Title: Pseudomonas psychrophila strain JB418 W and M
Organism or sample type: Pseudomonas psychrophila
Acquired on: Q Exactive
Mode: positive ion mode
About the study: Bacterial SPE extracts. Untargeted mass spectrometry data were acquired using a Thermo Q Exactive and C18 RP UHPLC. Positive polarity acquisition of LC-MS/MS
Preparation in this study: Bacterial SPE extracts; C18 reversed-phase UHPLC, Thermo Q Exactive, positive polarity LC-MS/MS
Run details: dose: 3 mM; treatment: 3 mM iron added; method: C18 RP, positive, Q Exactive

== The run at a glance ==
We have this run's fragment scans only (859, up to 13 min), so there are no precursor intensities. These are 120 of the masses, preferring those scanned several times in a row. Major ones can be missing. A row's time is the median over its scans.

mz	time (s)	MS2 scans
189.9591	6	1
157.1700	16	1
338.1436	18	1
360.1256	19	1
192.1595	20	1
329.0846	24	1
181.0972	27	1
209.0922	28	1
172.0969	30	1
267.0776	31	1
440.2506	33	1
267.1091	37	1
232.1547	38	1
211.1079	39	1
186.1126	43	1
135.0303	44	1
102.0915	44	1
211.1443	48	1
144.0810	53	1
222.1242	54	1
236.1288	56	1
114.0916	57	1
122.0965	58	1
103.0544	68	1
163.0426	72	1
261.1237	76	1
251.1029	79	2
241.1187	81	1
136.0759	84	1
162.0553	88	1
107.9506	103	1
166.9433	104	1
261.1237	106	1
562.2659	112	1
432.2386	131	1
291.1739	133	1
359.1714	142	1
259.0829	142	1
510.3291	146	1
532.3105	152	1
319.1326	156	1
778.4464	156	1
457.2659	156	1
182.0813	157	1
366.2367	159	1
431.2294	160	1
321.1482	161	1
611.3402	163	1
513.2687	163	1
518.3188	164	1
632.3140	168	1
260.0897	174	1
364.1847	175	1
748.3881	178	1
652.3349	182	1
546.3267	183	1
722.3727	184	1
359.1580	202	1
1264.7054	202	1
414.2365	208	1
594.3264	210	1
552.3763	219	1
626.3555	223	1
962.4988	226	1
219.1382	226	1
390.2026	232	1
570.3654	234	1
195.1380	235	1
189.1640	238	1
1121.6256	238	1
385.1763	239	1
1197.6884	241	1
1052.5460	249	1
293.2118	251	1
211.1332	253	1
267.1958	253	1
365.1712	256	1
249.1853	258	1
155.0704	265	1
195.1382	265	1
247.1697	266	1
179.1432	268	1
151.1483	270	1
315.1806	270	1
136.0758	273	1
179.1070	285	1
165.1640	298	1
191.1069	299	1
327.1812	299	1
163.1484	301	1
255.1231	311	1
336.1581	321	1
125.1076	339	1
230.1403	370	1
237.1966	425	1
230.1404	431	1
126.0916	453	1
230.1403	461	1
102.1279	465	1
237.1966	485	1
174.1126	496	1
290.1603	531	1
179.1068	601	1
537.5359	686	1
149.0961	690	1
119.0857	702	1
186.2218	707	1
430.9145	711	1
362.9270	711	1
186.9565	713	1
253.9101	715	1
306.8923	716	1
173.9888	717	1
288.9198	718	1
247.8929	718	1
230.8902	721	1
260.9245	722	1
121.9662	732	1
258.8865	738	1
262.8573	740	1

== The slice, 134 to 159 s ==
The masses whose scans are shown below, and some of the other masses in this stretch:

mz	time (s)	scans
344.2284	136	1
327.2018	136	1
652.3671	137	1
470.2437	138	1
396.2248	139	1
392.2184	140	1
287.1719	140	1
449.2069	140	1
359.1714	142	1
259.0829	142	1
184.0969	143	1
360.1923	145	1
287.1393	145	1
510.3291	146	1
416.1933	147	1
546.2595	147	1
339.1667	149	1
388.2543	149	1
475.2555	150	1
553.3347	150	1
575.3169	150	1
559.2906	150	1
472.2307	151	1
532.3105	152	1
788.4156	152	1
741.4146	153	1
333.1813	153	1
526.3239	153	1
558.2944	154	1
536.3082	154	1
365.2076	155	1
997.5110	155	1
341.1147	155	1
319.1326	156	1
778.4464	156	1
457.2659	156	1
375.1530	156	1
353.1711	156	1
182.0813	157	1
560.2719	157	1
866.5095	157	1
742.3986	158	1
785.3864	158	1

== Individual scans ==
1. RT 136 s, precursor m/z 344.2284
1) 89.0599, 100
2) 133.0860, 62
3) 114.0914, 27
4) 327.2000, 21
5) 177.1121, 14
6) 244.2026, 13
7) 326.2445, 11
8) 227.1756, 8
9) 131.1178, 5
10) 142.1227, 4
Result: The ion is C14H34NO8+. (p = 1.00). Likely class: Organooxygen compounds.
Peaks: 89.0599: C4H9O2+; 133.0860: C6H13O3+; 177.1121: C8H17O4+

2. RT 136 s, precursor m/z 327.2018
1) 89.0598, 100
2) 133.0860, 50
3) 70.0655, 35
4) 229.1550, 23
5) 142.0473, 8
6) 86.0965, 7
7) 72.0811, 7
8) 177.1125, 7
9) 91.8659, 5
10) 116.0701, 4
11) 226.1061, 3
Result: By mass alone: 133.0860 C6H13O3+, 89.0598 C4H9O2+, 86.0965 C5H12N+, 72.0811 C4H10N+, 70.0655 C4H8N+. Often a marker: 133.0860 (polyethylene glycol unit), 89.0598 (polyethylene glycol unit), 70.0655 (proline immonium); isomers are possible. No formula scored well. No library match.

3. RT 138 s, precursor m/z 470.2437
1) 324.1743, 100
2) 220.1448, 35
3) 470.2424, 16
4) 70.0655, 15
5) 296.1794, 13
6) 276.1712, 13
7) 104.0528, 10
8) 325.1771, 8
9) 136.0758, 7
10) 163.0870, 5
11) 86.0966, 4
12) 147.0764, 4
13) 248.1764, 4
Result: By mass alone: 136.0758 C8H10NO+, 70.0655 C4H8N+. Often a marker: 70.0655 (proline immonium); isomers are possible. No formula scored well. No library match.

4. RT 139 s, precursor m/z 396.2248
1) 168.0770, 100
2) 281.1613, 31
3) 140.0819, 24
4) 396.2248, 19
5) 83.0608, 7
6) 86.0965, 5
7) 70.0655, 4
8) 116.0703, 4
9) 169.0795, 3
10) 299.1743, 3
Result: Best ion formula, uncertain: C18H30N5O5+. This ion alone may not settle the call. (p = 0.69).
Peaks: 83.0608: C4H7N2+; 86.0965: C5H12N+; 140.0819: C6H10N3O+; 168.0770: C7H10N3O2+; 281.1613: C13H21N4O3+ (loss of C5H9NO2); 396.2248: C18H30N5O5+ (precursor)

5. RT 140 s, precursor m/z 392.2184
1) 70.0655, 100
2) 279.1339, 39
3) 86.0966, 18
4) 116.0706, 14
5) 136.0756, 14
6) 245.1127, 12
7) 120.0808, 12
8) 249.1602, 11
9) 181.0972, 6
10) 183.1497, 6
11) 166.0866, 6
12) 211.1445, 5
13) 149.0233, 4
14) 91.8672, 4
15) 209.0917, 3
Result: [M+H]+ of C20H29N3O5; a weak lead is Ile-Pro-Tyr, CCC(C)C(N)C(=O)N1CCCC1C(=O)NC(Cc1ccc(O)cc1)C(=O)O or something close to it. (p = 0.52). Likely class: Carboxylic acids and derivatives.
Peaks: 70.0655: C4H8N+; 86.0966: C5H12N+; 116.0706: C5H10NO2+; 120.0808: C8H10N+; 136.0756: C8H10NO+; 149.0233: C8H5O3+; 166.0866: C9H12NO2+; 181.0972: C9H13N2O2+; 183.1497: C10H19N2O+; 211.1445: C11H19N2O2+ (loss of C9H11NO3); 245.1127: C10H17N2O5+ (loss of C10H13N); 249.1602: C14H21N2O2+ (loss of C6H9NO3); 279.1339: C14H19N2O4+ (loss of C6H11NO)
Possible structures for C20H29N3O5 [M+H]+ (probability): Ile-Pro-Tyr, CCC(C)C(N)C(=O)N1CCCC1C(=O)NC(Cc1ccc(O)cc1)C(=O)O, p=0.29; Leu-Pro-Tyr, CC(C)CC(N)C(=O)N1CCCC1C(=O)NC(Cc1ccc(O)cc1)C(=O)O, p=0.15; none of these, p=0.56

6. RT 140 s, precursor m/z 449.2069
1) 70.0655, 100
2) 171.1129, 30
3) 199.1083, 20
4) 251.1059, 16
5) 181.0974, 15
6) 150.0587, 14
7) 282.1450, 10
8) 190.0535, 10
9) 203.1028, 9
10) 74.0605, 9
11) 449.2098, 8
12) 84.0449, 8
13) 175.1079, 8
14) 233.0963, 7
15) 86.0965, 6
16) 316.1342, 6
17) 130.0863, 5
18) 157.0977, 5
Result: C18H33N4O7S+; most likely C18H32N4O7S as [M+H]+. No structure assigned. (p = 0.98).
Peaks: 70.0655: C4H8N+; 74.0605: C3H8NO+; 84.0449: C4H6NO+; 86.0965: C5H12N+; 130.0863: C6H12NO2+; 150.0587: C5H12NO2S+; 157.0977: C7H13N2O2+; 171.1129: C8H15N2O2+; 175.1079: C7H15N2O3+; 181.0974: C9H13N2O2+; 190.0535: C7H12NO3S+; 199.1083: C9H15N2O3+; 203.1028: C8H15N2O4+; 251.1059: C9H19N2O4S+ (loss of C9H14N2O3); 282.1450: C13H20N3O4+ (loss of C5H13NO3S); 449.2098: C18H33N4O7S+ (precursor)
Possible structures for C18H32N4O7S [M+H]+ (probability): CSCCC(NC(=O)C(NC(=O)C(NC(=O)C1CCCN1)C(C)O)C(C)O)C(=O)O (in silico), p=0.13; none of these, p=0.87

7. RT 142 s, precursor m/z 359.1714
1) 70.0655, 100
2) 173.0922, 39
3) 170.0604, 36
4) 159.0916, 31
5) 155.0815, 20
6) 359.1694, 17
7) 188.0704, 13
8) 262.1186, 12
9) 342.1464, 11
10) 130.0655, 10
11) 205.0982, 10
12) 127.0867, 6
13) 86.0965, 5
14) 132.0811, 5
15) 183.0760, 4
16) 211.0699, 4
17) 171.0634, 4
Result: [M+H]+ of C18H22N4O4; a weak lead is NC(Cc1c[nH]c2ccccc12)C(=O)N1CCCC1C(=O)NCC(=O)O or something close to it. (p = 0.52). Likely class: Carboxylic acids and derivatives.
Peaks: 70.0655: C4H8N+; 86.0965: C5H12N+; 127.0867: C6H11N2O+; 130.0655: C9H8N+; 132.0811: C9H10N+; 155.0815: C7H11N2O2+; 159.0916: C10H11N2+; 170.0604: C11H8NO+ (loss of C7H15N3O3); 173.0922: C7H13N2O3+ (loss of C11H10N2O); 183.0760: C8H11N2O3+ (loss of C10H12N2O); 188.0704: C11H10NO2+ (loss of C7H13N3O2); 205.0982: C11H13N2O2+ (loss of C7H10N2O2); 262.1186: C13H16N3O3+ (loss of C5H7NO); 359.1694: C18H23N4O4+ (precursor)
Possible structures for C18H22N4O4 [M+H]+ (probability): NC(Cc1c[nH]c2ccccc12)C(=O)N1CCCC1C(=O)NCC(=O)O, p=0.35; none of these, p=0.65

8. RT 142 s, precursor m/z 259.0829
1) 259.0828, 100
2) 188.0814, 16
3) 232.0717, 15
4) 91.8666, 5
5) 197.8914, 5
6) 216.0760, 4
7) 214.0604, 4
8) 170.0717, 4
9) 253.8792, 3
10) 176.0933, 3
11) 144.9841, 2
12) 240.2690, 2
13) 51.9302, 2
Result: C12H11N4O3+; most likely C12H10N4O3 as [M+H]+. No structure assigned. (p = 0.94).
Peaks: 170.0717: C10H8N3+ (loss of C2H3NO3); 188.0814: C10H10N3O+ (loss of C2HNO2); 214.0604: C11H8N3O2+ (loss of CH3NO); 232.0717: C11H10N3O3+ (loss of HCN); 259.0828: C12H11N4O3+ (precursor)
Possible structures for C12H10N4O3 [M+H]+ (probability): 8-methoxy-7-methyl-1H-benzo[g]pteridine-2,4-dione, COc1cc2nc3[nH]c(=O)[nH]c(=O)c3nc2cc1C, p=0.09; 11-hydroxylumichrome, Cc1cc2nc3[nH]c(=O)[nH]c(=O)c3nc2cc1CO, p=0.07; none of these, p=0.84

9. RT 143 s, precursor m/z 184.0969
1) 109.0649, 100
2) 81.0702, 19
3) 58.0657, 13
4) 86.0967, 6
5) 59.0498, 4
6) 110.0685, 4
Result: The ion is C9H14NO3+. (p = 0.99). Likely class: Carboxylic acids and derivatives.
Peaks: 58.0657: C3H8N+ (loss of C6H6O3); 81.0702: C6H9+ (loss of C3H5NO3); 86.0967: C5H12N+ (loss of C4H2O3); 109.0649: C7H9O+ (loss of C2H5NO2)
Possible structures for C9H13NO3 [M+H]+ (probability): 3,4,5,6-Tetrahydrohippurate, O=C(O)CNC(=O)C1=CCCCC1, p=0.09; O=C(O)CNC(=O)C=C1CCCC1 (in silico), p=0.05; none of these, p=0.86

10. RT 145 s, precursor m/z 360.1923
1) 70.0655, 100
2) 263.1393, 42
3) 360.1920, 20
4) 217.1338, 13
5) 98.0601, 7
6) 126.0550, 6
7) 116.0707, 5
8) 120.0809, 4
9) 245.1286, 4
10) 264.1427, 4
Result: [M+H]+ of C19H25N3O4; a weak lead is Pro-Pro-Phe, O=C(O)C(Cc1ccccc1)NC(=O)C1CCCN1C(=O)C1CCCN1 or something close to it. (p = 0.52).
Peaks: 70.0655: C4H8N+; 98.0601: C5H8NO+; 116.0707: C5H10NO2+; 120.0809: C8H10N+; 126.0550: C6H8NO2+; 217.1338: C13H17N2O+ (loss of C6H9NO3); 245.1286: C14H17N2O2+ (loss of C5H9NO2); 263.1393: C14H19N2O3+ (loss of C5H7NO); 360.1920: C19H26N3O4+ (precursor)
Possible structures for C19H25N3O4 [M+H]+ (probability): Pro-Pro-Phe, O=C(O)C(Cc1ccccc1)NC(=O)C1CCCN1C(=O)C1CCCN1, p=0.35; Pro-Phe-Pro, O=C(NC(Cc1ccccc1)C(=O)N1CCCC1C(=O)O)C1CCCN1, p=0.04; none of these, p=0.61

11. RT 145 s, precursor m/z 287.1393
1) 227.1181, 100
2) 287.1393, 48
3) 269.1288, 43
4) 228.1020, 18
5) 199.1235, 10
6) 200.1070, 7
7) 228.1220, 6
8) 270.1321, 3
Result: C16H19N2O3+; most likely C16H18N2O3 as [M+H]+. No structure assigned. (p = 0.72).
Peaks: 199.1235: C13H15N2+ (loss of C3H4O3); 200.1070: C13H14NO+ (loss of C3H5NO2); 227.1181: C14H15N2O+ (loss of C2H4O2); 228.1020: C14H14NO2+ (loss of C2H5NO); 269.1288: C16H17N2O2+ (loss of H2O); 287.1393: C16H19N2O3+ (precursor)

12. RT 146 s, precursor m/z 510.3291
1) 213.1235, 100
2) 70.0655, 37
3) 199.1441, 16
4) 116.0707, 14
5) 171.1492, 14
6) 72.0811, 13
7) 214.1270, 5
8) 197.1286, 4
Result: [M+H]+ of C25H43N5O6; probably CC(C)C(N)C(=O)NC(C(=O)NC(C(=O)N1CCCC1C(=O)N1CCCC1C(=O)O)C(C)C)C(C)C or a near isomer. (p = 0.79). Likely class: Polypeptides.
Peaks: 70.0655: C4H8N+; 72.0811: C4H10N+; 116.0707: C5H10NO2+; 171.1492: C9H19N2O+; 199.1441: C10H19N2O2+; 213.1235: C10H17N2O3+

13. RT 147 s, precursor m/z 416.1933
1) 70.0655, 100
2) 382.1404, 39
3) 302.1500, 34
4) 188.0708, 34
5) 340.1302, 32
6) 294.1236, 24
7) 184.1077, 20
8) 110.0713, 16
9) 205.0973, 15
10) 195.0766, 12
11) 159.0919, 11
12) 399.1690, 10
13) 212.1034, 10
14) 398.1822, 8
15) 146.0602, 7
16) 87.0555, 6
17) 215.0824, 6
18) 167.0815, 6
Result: [M+H]+ of C20H25N5O5; a weak lead is NC(=O)CC(N)C(=O)N1CCCC1C(=O)NC(Cc1c[nH]c2ccccc12)C(=O)O or something close to it. (p = 0.69). Likely class: Carboxylic acids and derivatives.
Peaks: 70.0655: C4H8N+; 87.0555: C3H7N2O+; 110.0713: C5H8N3+; 146.0602: C9H8NO+; 159.0919: C10H11N2+; 167.0815: C8H11N2O2+; 184.1077: C8H14N3O2+; 188.0708: C11H10NO2+; 195.0766: C9H11N2O3+; 205.0973: C11H13N2O2+; 212.1034: C9H14N3O3+; 215.0824: C12H11N2O2+; 294.1236: C17H16N3O2+ (loss of C3H10N2O3); 302.1500: C16H20N3O3+ (loss of C4H6N2O2); 340.1302: C18H18N3O4+ (loss of C2H8N2O); 398.1822: C20H24N5O4+ (loss of H2O)

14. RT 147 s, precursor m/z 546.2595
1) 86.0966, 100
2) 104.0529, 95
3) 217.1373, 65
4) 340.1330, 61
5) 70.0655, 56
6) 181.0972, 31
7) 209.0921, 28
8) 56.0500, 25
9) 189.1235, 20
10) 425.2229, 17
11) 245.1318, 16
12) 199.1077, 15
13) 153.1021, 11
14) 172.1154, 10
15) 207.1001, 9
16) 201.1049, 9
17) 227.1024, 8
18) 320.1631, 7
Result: C23H40N5O8S+; most likely C23H39N5O8S as [M+H]+. No structure assigned. (p = 0.98). Likely class: Polypeptides.
Peaks: 56.0500: C3H6N+; 70.0655: C4H8N+; 86.0966: C5H12N+; 104.0529: C4H10NS+; 153.1021: C8H13N2O+; 172.1154: C9H18NS+; 181.0972: C9H13N2O2+; 189.1235: C8H17N2O3+; 199.1077: C9H15N2O3+; 209.0921: C10H13N2O3+; 217.1373: C10H21N2OS+; 227.1024: C10H15N2O4+; 340.1330: C15H22N3O4S+; 425.2229: C20H33N4O4S+ (loss of C3H7NO4)
Possible structures for C23H39N5O8S [M+H]+ (probability): CSCCC(NC(=O)C1CCCN1C(=O)C(N)CCC(=O)O)C(=O)NC(CC(C)C)C(=O)NCC(=O)O (in silico), p=0.12; CCC(C)C(NC(=O)C(CCSC)NC(=O)C1CCCN1C(=O)C(N)CCC(=O)O)C(=O)NCC(=O)O (in silico), p=0.04; none of these, p=0.84

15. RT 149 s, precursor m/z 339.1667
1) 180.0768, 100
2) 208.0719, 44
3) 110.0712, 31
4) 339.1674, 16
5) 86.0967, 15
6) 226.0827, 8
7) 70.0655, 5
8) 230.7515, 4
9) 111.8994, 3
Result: C15H23N4O5+; most likely C15H22N4O5 as [M+H]+. No structure assigned. (p = 0.97). Likely class: Carboxylic acids and derivatives.
Peaks: 70.0655: C4H8N+; 86.0967: C5H12N+; 110.0712: C5H8N3+; 180.0768: C8H10N3O2+ (loss of C7H13NO3); 208.0719: C9H10N3O3+ (loss of C6H13NO2); 226.0827: C9H12N3O4+ (loss of C6H11NO); 339.1674: C15H23N4O5+ (precursor)

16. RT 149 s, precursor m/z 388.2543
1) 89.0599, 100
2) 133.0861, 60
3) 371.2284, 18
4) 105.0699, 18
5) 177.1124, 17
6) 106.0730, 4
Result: [M+NH4]+ of C16H34O9, probably Octaethylene glycol, OCCOCCOCCOCCOCCOCCOCCOCCO. (p = 0.89).
Peaks: 89.0599: C4H9O2+; 105.0699: C8H9+; 133.0861: C6H13O3+; 177.1124: C8H17O4+; 371.2284: C16H35O9+ (loss of NH3)
Possible structures for C16H34O9 [M+NH4]+ (probability): Octaethylene glycol, OCCOCCOCCOCCOCCOCCOCCOCCO, p=0.89; none of these, p=0.11

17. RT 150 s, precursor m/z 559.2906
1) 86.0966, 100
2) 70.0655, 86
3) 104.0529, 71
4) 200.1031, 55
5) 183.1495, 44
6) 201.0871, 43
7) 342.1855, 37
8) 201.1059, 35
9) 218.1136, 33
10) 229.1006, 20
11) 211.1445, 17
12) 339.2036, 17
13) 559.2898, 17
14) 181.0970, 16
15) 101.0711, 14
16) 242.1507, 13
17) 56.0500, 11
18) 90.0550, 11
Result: C24H43N6O7S+; most likely C24H42N6O7S as [M+H]+. No structure assigned. (p = 0.98).
Peaks: 56.0500: C3H6N+; 70.0655: C4H8N+; 86.0966: C5H12N+; 90.0550: C3H8NO2+; 101.0711: C4H9N2O+; 104.0529: C4H10NS+; 181.0970: C9H13N2O2+; 183.1495: C10H19N2O+; 200.1031: C8H14N3O3+; 201.0871: C8H13N2O4+; 201.1059: C9H17N2OS+; 211.1445: C11H19N2O2+; 218.1136: C8H16N3O4+; 242.1507: C11H20N3O3+; 339.2036: C16H27N4O4+; 342.1855: C16H28N3O3S+; 559.2898: C24H43N6O7S+ (precursor)
Possible structures for C24H42N6O7S [M+H]+ (probability): CCC(C)C(NC(=O)C1CCCN1C(=O)C(N)CCSC)C(=O)NC(CCC(N)=O)C(=O)NC(C)C(=O)O, p=0.29; CSCCC(N)C(=O)N1CCCC1C(=O)NC(CC(C)C)C(=O)NC(CCC(N)=O)C(=O)NC(C)C(=O)O (in silico), p=0.05; none of these, p=0.66

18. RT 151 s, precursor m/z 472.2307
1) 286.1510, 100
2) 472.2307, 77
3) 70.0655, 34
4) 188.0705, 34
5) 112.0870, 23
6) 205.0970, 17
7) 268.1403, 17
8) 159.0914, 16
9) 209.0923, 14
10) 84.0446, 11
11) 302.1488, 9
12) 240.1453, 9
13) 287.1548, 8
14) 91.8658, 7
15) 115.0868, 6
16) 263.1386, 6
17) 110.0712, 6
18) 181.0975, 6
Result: C22H30N7O5+; most likely C22H29N7O5 as [M+H]+. No structure assigned. (p = 0.98). Likely class: Carboxylic acids and derivatives.
Peaks: 70.0655: C4H8N+; 84.0446: C4H6NO+; 110.0712: C5H8N3+; 112.0870: C5H10N3+; 115.0868: C5H11N2O+; 159.0914: C10H11N2+; 181.0975: C9H13N2O2+; 188.0705: C11H10NO2+; 205.0970: C11H13N2O2+; 209.0923: C10H13N2O3+; 240.1453: C10H18N5O2+; 263.1386: C14H19N2O3+; 268.1403: C11H18N5O3+; 286.1510: C11H20N5O4+ (loss of C11H10N2O); 472.2307: C22H30N7O5+ (precursor)

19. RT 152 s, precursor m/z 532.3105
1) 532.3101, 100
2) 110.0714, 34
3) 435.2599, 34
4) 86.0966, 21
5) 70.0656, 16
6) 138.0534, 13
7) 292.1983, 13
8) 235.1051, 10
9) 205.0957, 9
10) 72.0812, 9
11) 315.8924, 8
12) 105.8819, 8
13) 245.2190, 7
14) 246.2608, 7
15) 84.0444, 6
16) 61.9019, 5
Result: Best ion formula, uncertain: C25H43N5NaO6+. (p = 0.65).
Peaks: 70.0656: C4H8N+; 72.0812: C4H10N+; 84.0444: C4H6NO+; 86.0966: C5H12N+; 110.0714: C5H8N3+; 138.0534: C5H9NNaO2+; 205.0957: C9H14N2NaO2+; 235.1051: C10H16N2NaO3+; 292.1983: C11H26N5O4+; 435.2599: C22H35N4O5+ (loss of C3H8NNaO); 532.3101: C25H43N5NaO6+ (precursor)
Possible structures for C25H43N5O6 [M+Na]+ (probability): CC(C)CC(N)C(=O)N1CCCC1C(=O)NC(C)C(=O)NC(CC(C)C)C(=O)N1CCCC1C(=O)O, p=0.10; CC(C)C(N)C(=O)NC(C(=O)NC(C(=O)N1CCCC1C(=O)N1CCCC1C(=O)O)C(C)C)C(C)C, p=0.05; CC(C)CC(N)C(=O)NC(C)C(=O)NC(CC(C)C)C(=O)N1CCCC1C(=O)N1CCCC1C(=O)O, p=0.04; none of these, p=0.81

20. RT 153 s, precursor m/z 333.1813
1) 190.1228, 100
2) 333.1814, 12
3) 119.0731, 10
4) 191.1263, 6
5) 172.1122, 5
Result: C18H25N2O4+; most likely C18H24N2O4 as [M+H]+. No structure assigned. (p = 0.98). Likely class: Carboxylic acids and derivatives.
Peaks: 119.0731: C8H9N+•; 172.1122: C12H14N+ (loss of C6H11NO4); 190.1228: C12H16NO+ (loss of C6H9NO3); 333.1814: C18H25N2O4+ (precursor)

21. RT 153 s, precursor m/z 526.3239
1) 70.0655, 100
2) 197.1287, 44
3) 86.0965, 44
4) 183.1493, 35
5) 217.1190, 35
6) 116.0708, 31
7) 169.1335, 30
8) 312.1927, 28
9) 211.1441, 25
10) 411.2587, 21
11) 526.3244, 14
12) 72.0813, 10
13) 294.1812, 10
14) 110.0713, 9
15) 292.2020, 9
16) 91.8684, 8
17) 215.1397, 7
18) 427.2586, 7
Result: C25H44N5O7+; most likely C25H43N5O7 as [M+H]+. No structure assigned. (p = 0.99). Likely class: Polypeptides.
Peaks: 70.0655: C4H8N+; 72.0813: C4H10N+; 86.0965: C5H12N+; 110.0713: C5H8N3+; 116.0708: C5H10NO2+; 169.1335: C9H17N2O+; 183.1493: C10H19N2O+; 197.1287: C10H17N2O2+; 211.1441: C11H19N2O2+; 215.1397: C10H19N2O3+; 217.1190: C9H17N2O4+; 292.2020: C16H26N3O2+; 294.1812: C15H24N3O3+; 312.1927: C15H26N3O4+; 526.3244: C25H44N5O7+ (precursor)

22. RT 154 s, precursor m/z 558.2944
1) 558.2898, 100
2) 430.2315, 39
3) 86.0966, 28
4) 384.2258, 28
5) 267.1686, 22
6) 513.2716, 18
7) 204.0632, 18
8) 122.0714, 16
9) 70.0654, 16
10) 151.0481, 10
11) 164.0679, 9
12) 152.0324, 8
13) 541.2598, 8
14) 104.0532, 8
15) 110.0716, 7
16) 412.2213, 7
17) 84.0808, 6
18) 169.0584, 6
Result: By mass alone: 122.0714 C6H8N3+, 110.0716 C5H8N3+, 86.0966 C5H12N+, 84.0808 C5H10N+, 70.0654 C4H8N+. Often a marker: 110.0716 (histidine immonium), 86.0966 (leucine or isoleucine immonium), 84.0808 (lysine or pipecolate immonium); isomers are possible. Formula candidates: C31H41N3NaO5+, score 0.09. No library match.

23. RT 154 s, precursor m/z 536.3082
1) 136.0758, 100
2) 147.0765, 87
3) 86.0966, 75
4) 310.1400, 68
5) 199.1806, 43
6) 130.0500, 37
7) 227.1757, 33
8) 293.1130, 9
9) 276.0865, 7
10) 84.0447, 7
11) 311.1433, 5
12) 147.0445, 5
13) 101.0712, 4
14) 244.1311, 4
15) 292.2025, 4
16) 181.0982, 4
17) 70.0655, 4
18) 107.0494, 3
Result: C26H42N5O7+; most likely C26H41N5O7 as [M+H]+. No structure assigned. (p = 1.00). Likely class: Polypeptides.
Peaks: 84.0447: C4H6NO+; 86.0966: C5H12N+; 101.0712: C4H9N2O+; 130.0500: C5H8NO3+; 136.0758: C8H10NO+; 147.0445: C9H7O2+; 147.0765: C5H11N2O3+; 199.1806: C11H23N2O+; 227.1757: C12H23N2O2+; 276.0865: C14H14NO5+; 293.1130: C14H17N2O5+; 310.1400: C14H20N3O5+

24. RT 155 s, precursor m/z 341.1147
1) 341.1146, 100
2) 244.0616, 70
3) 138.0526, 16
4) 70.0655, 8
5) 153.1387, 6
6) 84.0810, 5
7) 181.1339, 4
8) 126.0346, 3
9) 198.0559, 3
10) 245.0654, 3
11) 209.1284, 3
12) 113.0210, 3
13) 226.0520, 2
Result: C13H22N2NaO5S+; most likely C13H22N2O5S as [M+Na]+. No structure assigned. (p = 0.93). Likely class: Carboxylic acids and derivatives. This ion alone may not settle the call.
Peaks: 70.0655: C4H8N+; 84.0810: C5H10N+; 138.0526: C5H9NNaO2+; 153.1387: C9H17N2+ (loss of C4H5NaO5S); 181.1339: C10H17N2O+ (loss of C3H5NaO4S); 198.0559: C7H13NNaO2S+ (loss of C6H9NO3); 209.1284: C11H17N2O2+ (loss of C2H5NaO3S); 244.0616: C8H15NNaO4S+ (loss of C5H7NO); 341.1146: C13H22N2NaO5S+ (precursor)

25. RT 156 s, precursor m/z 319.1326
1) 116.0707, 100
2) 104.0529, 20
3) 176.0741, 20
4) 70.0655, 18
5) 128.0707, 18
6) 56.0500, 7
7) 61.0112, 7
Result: Elutes with scan 24, and together they fit one molecule, C13H22N2O5S, as [M+Na]+ there and [M+H]+ here. The ion is then C13H23N2O5S+.
Peaks: 56.0500: C3H6N+; 61.0112: C2H5S+; 70.0655: C4H8N+; 104.0529: C4H10NS+; 116.0707: C5H10NO2+; 128.0707: C6H10NO2+ (loss of C7H13NO3S); 176.0741: C7H14NO2S+ (loss of C6H9NO3)
Possible structures for C13H22N2O5S [M+H]+ (probability): CSCCC(NC(=O)C(C)O)C(=O)N1CCCC1C(=O)O (in silico), p=0.18; none of these, p=0.82

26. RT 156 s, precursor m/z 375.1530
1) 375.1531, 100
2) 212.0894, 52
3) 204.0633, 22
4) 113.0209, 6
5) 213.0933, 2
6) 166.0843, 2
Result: C17H24N2NaO6+; most likely C17H24N2O6 as [M+Na]+. No structure assigned. (p = 1.00).
Peaks: 113.0209: C3H6NaO3+; 204.0633: C9H11NNaO3+ (loss of C8H13NO3); 212.0894: C8H15NNaO4+ (loss of C9H9NO2); 375.1531: C17H24N2NaO6+ (precursor)
Possible structures for C17H24N2O6 [M+Na]+ (probability): CC(O)C(=O)NC(C(=O)NC(Cc1ccc(O)cc1)C(=O)O)C(C)C (in silico), p=0.23; none of these, p=0.77

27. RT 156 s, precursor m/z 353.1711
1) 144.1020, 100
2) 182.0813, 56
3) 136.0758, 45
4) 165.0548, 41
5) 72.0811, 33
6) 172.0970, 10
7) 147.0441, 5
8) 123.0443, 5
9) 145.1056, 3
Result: Appears at about the same time as scan 26, and together they fit one molecule, C17H24N2O6, as [M+Na]+ there and [M+H]+ here. The ion is then C17H25N2O6+.
Peaks: 72.0811: C4H10N+; 123.0443: C7H7O2+; 136.0758: C8H10NO+; 144.1020: C7H14NO2+; 147.0441: C9H7O2+; 165.0548: C9H9O3+ (loss of C8H16N2O3); 172.0970: C8H14NO3+ (loss of C9H11NO3); 182.0813: C9H12NO3+ (loss of C8H13NO3)

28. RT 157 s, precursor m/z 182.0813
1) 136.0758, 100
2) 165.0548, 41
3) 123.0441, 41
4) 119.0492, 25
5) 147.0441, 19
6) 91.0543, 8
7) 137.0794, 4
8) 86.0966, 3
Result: Neutral formula C9H11NO3 ([M+H]+); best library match Tyrosine, SMILES NC(Cc1ccc(O)cc1)C(=O)O. Belongs to Organic acids and derivatives / Carboxylic acids and derivatives.
Peaks: 91.0543: C7H7+ (loss of C2H5NO3); 119.0492: C8H7O+ (loss of CH5NO2); 123.0441: C7H7O2+ (loss of C2H5NO); 136.0758: C8H10NO+ (loss of CH2O2); 147.0441: C9H7O2+ (loss of H2O + NH3); 165.0548: C9H9O3+ (loss of NH3)

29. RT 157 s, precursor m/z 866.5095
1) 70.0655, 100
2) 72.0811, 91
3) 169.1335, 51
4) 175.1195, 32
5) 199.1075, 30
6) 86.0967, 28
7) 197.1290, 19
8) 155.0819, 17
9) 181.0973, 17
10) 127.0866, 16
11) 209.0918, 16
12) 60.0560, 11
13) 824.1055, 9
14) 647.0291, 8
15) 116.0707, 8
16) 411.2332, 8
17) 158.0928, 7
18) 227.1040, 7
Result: C39H68N11O11+; most likely C39H67N11O11 as [M+H]+. No structure assigned. (p = 0.94).
Peaks: 70.0655: C4H8N+; 72.0811: C4H10N+; 86.0967: C5H12N+; 116.0707: C5H10NO2+; 127.0866: C6H11N2O+; 155.0819: C7H11N2O2+; 158.0928: C6H12N3O2+; 169.1335: C9H17N2O+; 175.1195: C6H15N4O2+; 181.0973: C9H13N2O2+; 197.1290: C10H17N2O2+; 199.1075: C9H15N2O3+; 209.0918: C10H13N2O3+; 227.1040: C11H11N6+
Possible structures for C39H67N11O11 [M+H]+ (probability): CC(C)CC(NC(=O)C(NC(=O)C1CCCN1C(=O)C(N)CCC(=O)O)C(C)C)C(=O)NCC(=O)N1CCCC1C(=O)NC(C(=O)NC(CCCN=C(N)N)C(=O)O)C(C)C, p=0.35; none of these, p=0.65

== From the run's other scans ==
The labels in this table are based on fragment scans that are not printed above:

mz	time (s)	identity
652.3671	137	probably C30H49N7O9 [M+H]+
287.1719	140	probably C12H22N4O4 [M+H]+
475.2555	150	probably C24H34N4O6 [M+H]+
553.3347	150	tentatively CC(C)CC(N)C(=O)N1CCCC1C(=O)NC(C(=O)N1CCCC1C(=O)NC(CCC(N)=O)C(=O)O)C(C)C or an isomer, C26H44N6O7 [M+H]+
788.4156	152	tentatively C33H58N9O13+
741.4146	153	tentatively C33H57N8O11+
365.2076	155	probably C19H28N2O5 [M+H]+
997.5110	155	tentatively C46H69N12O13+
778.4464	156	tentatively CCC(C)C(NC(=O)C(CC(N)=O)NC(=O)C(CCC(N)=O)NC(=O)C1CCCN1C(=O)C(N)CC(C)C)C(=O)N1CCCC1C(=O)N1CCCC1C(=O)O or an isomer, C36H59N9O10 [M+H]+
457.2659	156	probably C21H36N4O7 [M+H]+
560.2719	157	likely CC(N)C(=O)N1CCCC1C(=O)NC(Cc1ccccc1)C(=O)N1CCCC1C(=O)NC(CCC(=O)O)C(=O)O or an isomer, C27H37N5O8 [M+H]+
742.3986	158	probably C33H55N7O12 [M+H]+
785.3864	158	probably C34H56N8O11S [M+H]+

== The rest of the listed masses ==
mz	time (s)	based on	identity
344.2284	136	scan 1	C14H34NO8+
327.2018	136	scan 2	unassigned
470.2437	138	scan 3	unassigned
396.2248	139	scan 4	tentatively C18H30N5O5+
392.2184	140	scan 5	tentatively Ile-Pro-Tyr or an isomer, C20H29N3O5 [M+H]+
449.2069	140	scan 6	probably C18H32N4O7S [M+H]+
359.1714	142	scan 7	tentatively NC(Cc1c[nH]c2ccccc12)C(=O)N1CCCC1C(=O)NCC(=O)O or an isomer, C18H22N4O4 [M+H]+
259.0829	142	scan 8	probably C12H10N4O3 [M+H]+
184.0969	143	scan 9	C9H14NO3+
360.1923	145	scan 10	tentatively Pro-Pro-Phe or an isomer, C19H25N3O4 [M+H]+
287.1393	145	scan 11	probably C16H18N2O3 [M+H]+
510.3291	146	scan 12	likely CC(C)C(N)C(=O)NC(C(=O)NC(C(=O)N1CCCC1C(=O)N1CCCC1C(=O)O)C(C)C)C(C)C or an isomer, C25H43N5O6 [M+H]+
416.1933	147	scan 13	tentatively NC(=O)CC(N)C(=O)N1CCCC1C(=O)NC(Cc1c[nH]c2ccccc12)C(=O)O or an isomer, C20H25N5O5 [M+H]+
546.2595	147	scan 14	probably C23H39N5O8S [M+H]+
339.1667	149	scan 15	probably C15H22N4O5 [M+H]+
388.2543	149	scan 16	likely Octaethylene glycol, C16H34O9 [M+NH4]+, usually a lab contaminant
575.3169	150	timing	probably [M+Na]+ of the molecule that gives 553.3347 (C26H44N6O7)
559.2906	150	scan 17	probably C24H42N6O7S [M+H]+
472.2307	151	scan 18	probably C22H29N7O5 [M+H]+
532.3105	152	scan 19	tentatively C25H43N5NaO6+
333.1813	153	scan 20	probably C18H24N2O4 [M+H]+
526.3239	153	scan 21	probably C25H43N5O7 [M+H]+
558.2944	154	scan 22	unassigned
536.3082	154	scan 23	probably C26H41N5O7 [M+H]+
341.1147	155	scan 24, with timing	probably [M+Na]+ of the molecule that gives 319.1326 (C13H22N2O5S)
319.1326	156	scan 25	probably C13H22N2O5S [M+H]+
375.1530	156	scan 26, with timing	probably [M+Na]+ of the molecule that gives 353.1711 (C17H24N2O6)
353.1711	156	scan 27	probably C17H24N2O6 [M+H]+
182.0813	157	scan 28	putatively Tyrosine, C9H11NO3 [M+H]+
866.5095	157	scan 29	probably C39H67N11O11 [M+H]+

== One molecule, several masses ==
- At 150 s, 2 masses probably come from one molecule, tentatively CC(C)CC(N)C(=O)N1CCCC1C(=O)NC(C(=O)N1CCCC1C(=O)NC(CCC(N)=O)C(=O)O)C(C)C or an isomer (C26H44N6O7): 553.3347 [M+H]+ and 575.3169 [M+Na]+.
- At 156 s, 2 masses probably come from one molecule, C13H22N2O5S: 319.1326 [M+H]+ and 341.1147 [M+Na]+.
- At 156 s, 2 masses probably come from one molecule, C17H24N2O6: 353.1711 [M+H]+ and 375.1530 [M+Na]+.